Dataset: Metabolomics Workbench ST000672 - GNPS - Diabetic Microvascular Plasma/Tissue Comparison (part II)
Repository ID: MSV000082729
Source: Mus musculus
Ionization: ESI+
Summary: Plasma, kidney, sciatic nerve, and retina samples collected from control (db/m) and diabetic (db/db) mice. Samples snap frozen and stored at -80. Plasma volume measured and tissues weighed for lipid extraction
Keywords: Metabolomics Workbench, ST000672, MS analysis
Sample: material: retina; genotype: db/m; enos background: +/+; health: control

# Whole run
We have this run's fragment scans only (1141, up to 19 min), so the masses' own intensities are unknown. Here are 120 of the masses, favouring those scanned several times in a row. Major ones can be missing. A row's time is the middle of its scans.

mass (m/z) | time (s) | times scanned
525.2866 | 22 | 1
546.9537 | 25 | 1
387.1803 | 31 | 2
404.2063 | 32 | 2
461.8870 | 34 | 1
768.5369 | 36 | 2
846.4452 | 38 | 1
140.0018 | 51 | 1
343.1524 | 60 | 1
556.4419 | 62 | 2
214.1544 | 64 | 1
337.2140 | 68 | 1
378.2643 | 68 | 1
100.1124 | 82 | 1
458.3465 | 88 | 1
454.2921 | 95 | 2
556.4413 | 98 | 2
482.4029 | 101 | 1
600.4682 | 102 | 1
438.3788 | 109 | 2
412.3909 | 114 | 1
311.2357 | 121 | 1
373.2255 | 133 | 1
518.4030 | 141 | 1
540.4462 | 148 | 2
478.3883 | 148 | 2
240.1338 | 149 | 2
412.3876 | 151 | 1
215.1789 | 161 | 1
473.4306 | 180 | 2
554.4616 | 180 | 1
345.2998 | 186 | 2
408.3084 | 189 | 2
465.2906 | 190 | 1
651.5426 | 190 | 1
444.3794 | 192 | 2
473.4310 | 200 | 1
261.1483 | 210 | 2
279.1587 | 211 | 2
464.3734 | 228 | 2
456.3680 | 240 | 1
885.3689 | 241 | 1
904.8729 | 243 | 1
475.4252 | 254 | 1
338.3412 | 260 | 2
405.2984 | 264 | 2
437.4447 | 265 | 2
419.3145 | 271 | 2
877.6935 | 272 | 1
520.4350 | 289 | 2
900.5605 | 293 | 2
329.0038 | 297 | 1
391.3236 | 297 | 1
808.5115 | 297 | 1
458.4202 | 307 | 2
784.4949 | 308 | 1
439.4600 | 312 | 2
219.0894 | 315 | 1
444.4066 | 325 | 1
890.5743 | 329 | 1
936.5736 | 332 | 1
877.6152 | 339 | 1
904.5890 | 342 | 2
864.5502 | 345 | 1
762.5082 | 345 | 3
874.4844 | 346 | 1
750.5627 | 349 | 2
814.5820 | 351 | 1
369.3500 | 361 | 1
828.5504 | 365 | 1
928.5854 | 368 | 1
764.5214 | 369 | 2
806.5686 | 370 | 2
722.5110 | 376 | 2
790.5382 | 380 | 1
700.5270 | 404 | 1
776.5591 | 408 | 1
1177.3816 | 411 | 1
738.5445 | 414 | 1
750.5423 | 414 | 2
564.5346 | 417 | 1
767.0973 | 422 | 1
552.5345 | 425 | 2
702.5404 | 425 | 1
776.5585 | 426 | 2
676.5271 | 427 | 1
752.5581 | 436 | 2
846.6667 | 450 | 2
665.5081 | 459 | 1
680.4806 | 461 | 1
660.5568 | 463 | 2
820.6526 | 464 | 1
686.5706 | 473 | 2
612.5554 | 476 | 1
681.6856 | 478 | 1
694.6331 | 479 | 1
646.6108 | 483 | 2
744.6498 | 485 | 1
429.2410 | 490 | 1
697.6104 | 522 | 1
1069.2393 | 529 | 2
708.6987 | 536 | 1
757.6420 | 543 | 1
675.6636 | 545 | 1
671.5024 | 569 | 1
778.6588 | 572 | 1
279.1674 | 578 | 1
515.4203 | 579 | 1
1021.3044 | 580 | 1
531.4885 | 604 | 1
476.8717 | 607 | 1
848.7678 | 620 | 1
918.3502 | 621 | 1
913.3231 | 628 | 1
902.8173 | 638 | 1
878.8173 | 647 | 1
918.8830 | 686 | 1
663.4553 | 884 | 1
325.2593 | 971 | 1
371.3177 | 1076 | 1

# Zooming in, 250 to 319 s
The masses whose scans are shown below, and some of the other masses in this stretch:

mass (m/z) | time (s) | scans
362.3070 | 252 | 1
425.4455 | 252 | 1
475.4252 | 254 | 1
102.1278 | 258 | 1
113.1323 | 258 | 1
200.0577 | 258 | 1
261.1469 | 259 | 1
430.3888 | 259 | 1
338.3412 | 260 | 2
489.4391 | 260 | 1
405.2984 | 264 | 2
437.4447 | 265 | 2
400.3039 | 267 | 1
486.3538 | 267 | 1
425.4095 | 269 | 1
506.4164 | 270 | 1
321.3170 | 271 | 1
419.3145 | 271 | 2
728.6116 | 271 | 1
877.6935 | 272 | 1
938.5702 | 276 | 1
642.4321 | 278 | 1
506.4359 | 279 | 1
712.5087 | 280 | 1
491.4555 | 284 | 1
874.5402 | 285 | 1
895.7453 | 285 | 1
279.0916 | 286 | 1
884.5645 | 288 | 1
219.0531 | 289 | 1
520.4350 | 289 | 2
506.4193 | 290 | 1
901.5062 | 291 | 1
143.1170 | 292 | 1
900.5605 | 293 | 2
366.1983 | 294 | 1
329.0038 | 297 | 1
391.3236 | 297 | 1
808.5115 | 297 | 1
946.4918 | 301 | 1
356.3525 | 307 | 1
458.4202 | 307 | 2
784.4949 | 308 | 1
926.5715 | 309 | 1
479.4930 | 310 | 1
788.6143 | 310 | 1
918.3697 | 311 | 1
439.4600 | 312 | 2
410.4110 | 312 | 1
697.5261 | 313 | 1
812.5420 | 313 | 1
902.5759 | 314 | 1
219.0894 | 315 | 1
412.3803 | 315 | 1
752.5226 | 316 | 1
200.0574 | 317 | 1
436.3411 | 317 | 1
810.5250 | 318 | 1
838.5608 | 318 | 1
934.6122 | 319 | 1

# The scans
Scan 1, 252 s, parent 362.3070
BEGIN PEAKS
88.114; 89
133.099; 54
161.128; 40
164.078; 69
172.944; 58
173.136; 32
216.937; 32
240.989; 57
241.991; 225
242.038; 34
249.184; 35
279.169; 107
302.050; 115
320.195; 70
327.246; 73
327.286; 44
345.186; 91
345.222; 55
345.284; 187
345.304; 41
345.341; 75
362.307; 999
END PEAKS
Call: No confident formula. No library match.

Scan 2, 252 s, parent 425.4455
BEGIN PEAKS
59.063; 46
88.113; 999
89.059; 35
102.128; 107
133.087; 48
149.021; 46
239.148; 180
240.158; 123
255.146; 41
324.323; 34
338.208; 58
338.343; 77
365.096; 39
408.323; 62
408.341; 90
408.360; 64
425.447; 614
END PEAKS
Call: Small ions: 102.128 C6H16N+, 88.113 C5H14N+. Candidate ion formulas, none certain: C27H57N2O+ 0.11. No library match.

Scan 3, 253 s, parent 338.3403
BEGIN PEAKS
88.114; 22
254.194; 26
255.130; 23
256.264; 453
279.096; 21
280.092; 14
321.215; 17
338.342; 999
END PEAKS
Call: Best ion formula, uncertain: C22H44NO+. A better scan would help confirm this.
Annotated peaks:
- 256.264 = C16H34NO+ (loss of C6H10)
- 338.342 = C22H44NO+ (precursor)

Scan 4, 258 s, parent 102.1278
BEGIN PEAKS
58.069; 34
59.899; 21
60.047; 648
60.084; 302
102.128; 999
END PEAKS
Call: Best ion formula, uncertain: C6H16N+.

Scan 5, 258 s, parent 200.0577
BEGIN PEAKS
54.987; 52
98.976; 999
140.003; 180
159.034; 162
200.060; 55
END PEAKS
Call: Probably not a sample metabolite as such: calcium adduct ion, CaC7H14NO3+.

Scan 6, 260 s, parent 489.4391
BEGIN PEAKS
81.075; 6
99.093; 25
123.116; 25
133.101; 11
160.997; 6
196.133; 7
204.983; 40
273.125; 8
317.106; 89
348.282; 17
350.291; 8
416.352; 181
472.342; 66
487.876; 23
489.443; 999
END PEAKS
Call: Best ion formula, uncertain: C31H57N2O2+.

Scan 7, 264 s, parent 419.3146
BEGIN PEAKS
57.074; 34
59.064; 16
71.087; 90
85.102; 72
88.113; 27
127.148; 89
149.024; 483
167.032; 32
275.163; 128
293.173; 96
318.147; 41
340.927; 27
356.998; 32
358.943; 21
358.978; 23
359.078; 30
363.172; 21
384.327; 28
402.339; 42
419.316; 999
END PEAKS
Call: [M+H]+ of C26H42O4; a weak lead is Diisononyl phthalate, CC(C)CCCCCCOC(=O)c1ccccc1C(=O)OCCCCCCC(C)C or something close to it. Class: Benzene and substituted derivatives. A better scan would help confirm this.
Annotated peaks:
- 85.102 = C6H13+
- 127.148 = C9H19+
- 149.024 = C8H5O3+
- 275.163 = C17H23O3+
- 293.173 = C17H25O4+
- 419.316 = C26H43O4+ (precursor)

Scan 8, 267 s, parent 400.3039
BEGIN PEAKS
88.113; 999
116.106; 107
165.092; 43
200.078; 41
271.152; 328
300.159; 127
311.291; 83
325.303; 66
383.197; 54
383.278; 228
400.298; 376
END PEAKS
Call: Neutral losses: NH3 to 383.278. Small ions: 88.113 C5H14N+. No confident formula. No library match.

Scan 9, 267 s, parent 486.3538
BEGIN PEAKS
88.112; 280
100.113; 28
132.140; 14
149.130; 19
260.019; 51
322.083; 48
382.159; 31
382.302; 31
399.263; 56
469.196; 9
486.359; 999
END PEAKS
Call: Small ions: 100.113 C6H14N+, 88.112 C5H14N+. Candidate ion formulas, none certain: C25H48N3O6+ 0.09. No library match.

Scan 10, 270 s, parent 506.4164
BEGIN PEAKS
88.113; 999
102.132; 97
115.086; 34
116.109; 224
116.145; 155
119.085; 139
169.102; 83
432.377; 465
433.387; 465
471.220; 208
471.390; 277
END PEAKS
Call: Small ions: 169.102 C13H13+, 119.085 C9H11+, 116.145 C7H18N+. No confident formula. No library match.

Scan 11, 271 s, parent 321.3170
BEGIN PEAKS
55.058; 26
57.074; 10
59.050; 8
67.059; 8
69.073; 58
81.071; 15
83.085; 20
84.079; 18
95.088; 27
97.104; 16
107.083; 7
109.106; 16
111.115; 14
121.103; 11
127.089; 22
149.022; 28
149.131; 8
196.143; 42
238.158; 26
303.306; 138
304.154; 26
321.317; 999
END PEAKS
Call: Neutral losses: H2O to 303.306. Small ions: 83.085 C6H11+. No confident formula. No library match.

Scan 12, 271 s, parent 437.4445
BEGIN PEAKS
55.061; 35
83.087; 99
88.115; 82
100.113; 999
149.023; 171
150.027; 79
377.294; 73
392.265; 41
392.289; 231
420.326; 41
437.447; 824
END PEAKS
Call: Likely formula C28H56N2O ([M+H]+, ion C28H57N2O+).
Annotated peaks:
- 83.087 = C6H11+
- 100.113 = C6H14N+
- 437.447 = C28H57N2O+ (precursor)

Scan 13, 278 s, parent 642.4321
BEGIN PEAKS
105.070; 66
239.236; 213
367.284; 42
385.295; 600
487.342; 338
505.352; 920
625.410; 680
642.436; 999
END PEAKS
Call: Neutral losses: NH3 to 625.410. Small ions: 105.070 C8H9+. Candidate ion formulas, none certain: C38H60NO7+ 0.14. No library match.

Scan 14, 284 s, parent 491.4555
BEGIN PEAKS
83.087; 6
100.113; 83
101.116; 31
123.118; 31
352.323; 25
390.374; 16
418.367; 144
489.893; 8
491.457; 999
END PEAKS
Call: [M+H]+ of C31H58N2O2; a weak lead is CCCCCCCCCCCCCCCCCCC1CC(=O)N(C2CC(C)(C)NC(C)(C)C2)C1=O or something close to it.
Annotated peaks:
- 123.118 = C9H15+
- 352.323 = C22H42NO2+
- 390.374 = C26H48NO+
- 418.367 = C27H48NO2+ (loss of C4H11N)
- 491.457 = C31H59N2O2+ (precursor)

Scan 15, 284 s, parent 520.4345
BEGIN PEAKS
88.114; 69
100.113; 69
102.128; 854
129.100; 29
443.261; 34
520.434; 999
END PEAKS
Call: Small ions: 102.128 C6H16N+, 100.113 C6H14N+. Candidate ion formulas, none certain: C32H58NO4+ 0.56. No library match.

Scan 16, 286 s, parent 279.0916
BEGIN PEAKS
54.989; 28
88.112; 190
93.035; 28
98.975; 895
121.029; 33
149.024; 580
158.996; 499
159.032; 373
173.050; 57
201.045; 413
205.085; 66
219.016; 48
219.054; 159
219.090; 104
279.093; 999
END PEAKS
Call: Likely metal adduct ion.

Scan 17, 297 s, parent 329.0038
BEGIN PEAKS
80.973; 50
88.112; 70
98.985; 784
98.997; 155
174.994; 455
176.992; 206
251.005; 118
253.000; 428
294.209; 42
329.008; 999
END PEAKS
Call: Small ions: 88.112 C5H14N+. No confident formula. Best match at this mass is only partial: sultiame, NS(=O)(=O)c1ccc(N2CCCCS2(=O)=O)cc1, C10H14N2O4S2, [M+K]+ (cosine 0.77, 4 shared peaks).

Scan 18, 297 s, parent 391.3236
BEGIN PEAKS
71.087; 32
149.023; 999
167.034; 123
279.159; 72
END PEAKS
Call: Likely formula C25H42O3 ([M+H]+, ion C25H43O3+).

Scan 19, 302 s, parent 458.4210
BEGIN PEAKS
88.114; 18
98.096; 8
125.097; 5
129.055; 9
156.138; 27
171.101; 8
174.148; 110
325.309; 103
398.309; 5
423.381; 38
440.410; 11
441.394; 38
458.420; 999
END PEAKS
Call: The ion is C27H56NO4+. Class: Fatty Acyls.
Annotated peaks:
- 98.096 = C6H12N+
- 125.097 = C8H13O+
- 129.055 = C6H9O3+
- 156.138 = C9H18NO+
- 171.101 = C9H15O3+
- 174.148 = C9H20NO2+
- 325.309 = C21H41O2+
- 423.381 = C27H51O3+ (loss of H2O + NH3)
- 440.410 = C27H54NO3+ (loss of H2O)
- 441.394 = C27H53O4+ (loss of NH3)
- 458.420 = C27H56NO4+ (precursor)

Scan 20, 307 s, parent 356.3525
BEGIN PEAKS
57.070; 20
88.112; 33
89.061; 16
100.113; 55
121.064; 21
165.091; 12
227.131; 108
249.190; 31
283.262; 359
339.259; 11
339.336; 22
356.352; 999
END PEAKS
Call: The ion is C22H46NO2+. Class: Fatty Acyls.
Chance of each structure for C22H45NO2 [M+H]+:
- 0.48 2-(diethylamino)ethyl hexadecanoate, CCCCCCCCCCCCCCCC(=O)OCCN(CC)CC
- 0.06 6-aminohexyl hexadecanoate, CCCCCCCCCCCCCCCC(=O)OCCCCCCN
- 0.03 CCCCCCCCCCCCCCCC(=O)OCCNCC(C)C (in silico)
- 0.43 other
Annotated peaks:
- 57.070 = C4H9+
- 88.112 = C5H14N+
- 100.113 = C6H14N+
- 283.262 = C18H35O2+ (loss of C4H11N)
- 356.352 = C22H46NO2+ (precursor)

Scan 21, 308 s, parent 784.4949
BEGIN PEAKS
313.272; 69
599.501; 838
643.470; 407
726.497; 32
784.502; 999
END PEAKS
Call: phosphatidylethanolamine; PE 40:10; C45H70NO8P; [M+H]+.
Annotated peaks:
- 313.272 = C19H37O3+
- 599.501 = C39H67O4+

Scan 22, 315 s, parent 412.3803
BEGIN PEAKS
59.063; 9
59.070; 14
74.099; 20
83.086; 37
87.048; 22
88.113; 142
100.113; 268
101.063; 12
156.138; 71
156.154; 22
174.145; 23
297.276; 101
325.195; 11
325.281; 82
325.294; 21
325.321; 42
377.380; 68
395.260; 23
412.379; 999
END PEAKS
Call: Small ions: 100.113 C6H14N+, 88.113 C5H14N+, 83.086 C6H11+. No confident formula. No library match.

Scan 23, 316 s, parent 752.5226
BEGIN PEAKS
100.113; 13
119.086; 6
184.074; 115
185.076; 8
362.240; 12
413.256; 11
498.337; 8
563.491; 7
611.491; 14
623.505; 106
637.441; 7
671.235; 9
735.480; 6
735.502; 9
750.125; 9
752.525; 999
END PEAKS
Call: Fragments are those of a phosphatidylcholine. Mass fits PC 34:5, C42H74NO8P, as [M+H]+.
Annotated peaks:
- 100.113 = C6H14N+
- 119.086 = C9H11+
- 184.074 = C5H15NO4P+
- 498.337 = C27H49NO5P+
- 637.441 = C40H62O4P+
- 752.525 = C42H75NO8P+ (precursor)

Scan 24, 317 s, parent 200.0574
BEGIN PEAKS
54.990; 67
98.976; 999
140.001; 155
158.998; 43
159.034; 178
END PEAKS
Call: Probably not a sample metabolite as such: calcium adduct ion, CaC7H14NO3+.

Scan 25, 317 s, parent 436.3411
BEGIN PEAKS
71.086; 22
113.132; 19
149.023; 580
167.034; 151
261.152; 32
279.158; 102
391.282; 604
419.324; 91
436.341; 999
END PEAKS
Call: Likely formula C26H42O4 ([M+NH4]+, ion C26H46NO4+).
Annotated peaks:
- 149.023 = C8H5O3+
- 167.034 = C8H7O4+
- 279.158 = C16H23O4+
- 436.341 = C26H46NO4+ (precursor)

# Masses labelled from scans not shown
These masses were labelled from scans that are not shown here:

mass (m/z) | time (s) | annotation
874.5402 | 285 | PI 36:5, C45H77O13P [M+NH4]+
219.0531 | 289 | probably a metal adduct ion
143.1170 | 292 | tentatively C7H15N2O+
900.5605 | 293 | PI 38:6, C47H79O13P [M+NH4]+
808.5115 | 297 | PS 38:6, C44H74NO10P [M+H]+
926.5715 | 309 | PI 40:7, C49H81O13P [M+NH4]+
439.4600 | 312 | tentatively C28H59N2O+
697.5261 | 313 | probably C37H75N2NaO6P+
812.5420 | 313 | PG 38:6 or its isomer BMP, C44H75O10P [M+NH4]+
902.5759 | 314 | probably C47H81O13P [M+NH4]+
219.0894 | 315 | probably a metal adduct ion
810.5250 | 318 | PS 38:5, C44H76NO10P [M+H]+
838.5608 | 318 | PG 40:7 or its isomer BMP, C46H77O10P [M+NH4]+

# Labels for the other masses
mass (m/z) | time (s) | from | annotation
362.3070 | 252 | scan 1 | unlabelled
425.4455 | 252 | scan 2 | unlabelled
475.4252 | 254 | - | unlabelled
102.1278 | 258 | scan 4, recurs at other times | tentatively C6H16N+ (perhaps background, or a peak's tail)
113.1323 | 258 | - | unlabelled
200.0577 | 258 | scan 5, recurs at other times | probably a calcium adduct ion (perhaps background, or a peak's tail)
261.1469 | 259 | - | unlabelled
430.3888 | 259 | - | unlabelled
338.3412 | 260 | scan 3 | tentatively C22H44NO+
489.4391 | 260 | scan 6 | tentatively C31H57N2O2+
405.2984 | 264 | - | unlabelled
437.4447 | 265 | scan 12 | probably C28H56N2O [M+H]+
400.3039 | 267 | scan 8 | unlabelled
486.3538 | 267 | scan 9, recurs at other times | unlabelled (perhaps background, or a peak's tail)
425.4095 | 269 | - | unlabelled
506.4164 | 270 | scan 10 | unlabelled
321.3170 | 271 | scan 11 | unlabelled
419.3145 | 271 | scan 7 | tentatively Diisononyl phthalate or an isomer, C26H42O4 [M+H]+, usually a lab contaminant
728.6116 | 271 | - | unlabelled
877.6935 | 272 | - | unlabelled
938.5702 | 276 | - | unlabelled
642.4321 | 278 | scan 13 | unlabelled
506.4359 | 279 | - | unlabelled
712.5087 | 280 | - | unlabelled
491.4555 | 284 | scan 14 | tentatively CCCCCCCCCCCCCCCCCCC1CC(=O)N(C2CC(C)(C)NC(C)(C)C2)C1=O or an isomer, C31H58N2O2 [M+H]+, usually a lab contaminant
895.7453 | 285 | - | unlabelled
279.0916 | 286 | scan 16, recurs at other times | probably a metal adduct ion (perhaps background, or a peak's tail)
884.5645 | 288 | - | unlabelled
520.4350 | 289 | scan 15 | unlabelled
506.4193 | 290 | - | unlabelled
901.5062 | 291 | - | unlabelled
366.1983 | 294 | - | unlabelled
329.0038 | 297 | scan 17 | unlabelled
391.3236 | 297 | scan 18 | probably C25H42O3 [M+H]+
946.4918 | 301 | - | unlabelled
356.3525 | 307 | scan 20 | C22H46NO2+
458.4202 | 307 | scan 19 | C27H56NO4+
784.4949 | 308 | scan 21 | PE 40:10, C45H70NO8P [M+H]+
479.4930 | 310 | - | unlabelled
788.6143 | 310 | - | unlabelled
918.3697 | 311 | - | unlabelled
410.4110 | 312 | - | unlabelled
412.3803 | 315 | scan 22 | unlabelled
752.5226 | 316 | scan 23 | PC 34:5, C42H74NO8P [M+H]+
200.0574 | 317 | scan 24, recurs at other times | probably a calcium adduct ion (perhaps background, or a peak's tail)
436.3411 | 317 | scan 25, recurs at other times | probably C26H42O4 [M+NH4]+ (perhaps background, or a peak's tail)
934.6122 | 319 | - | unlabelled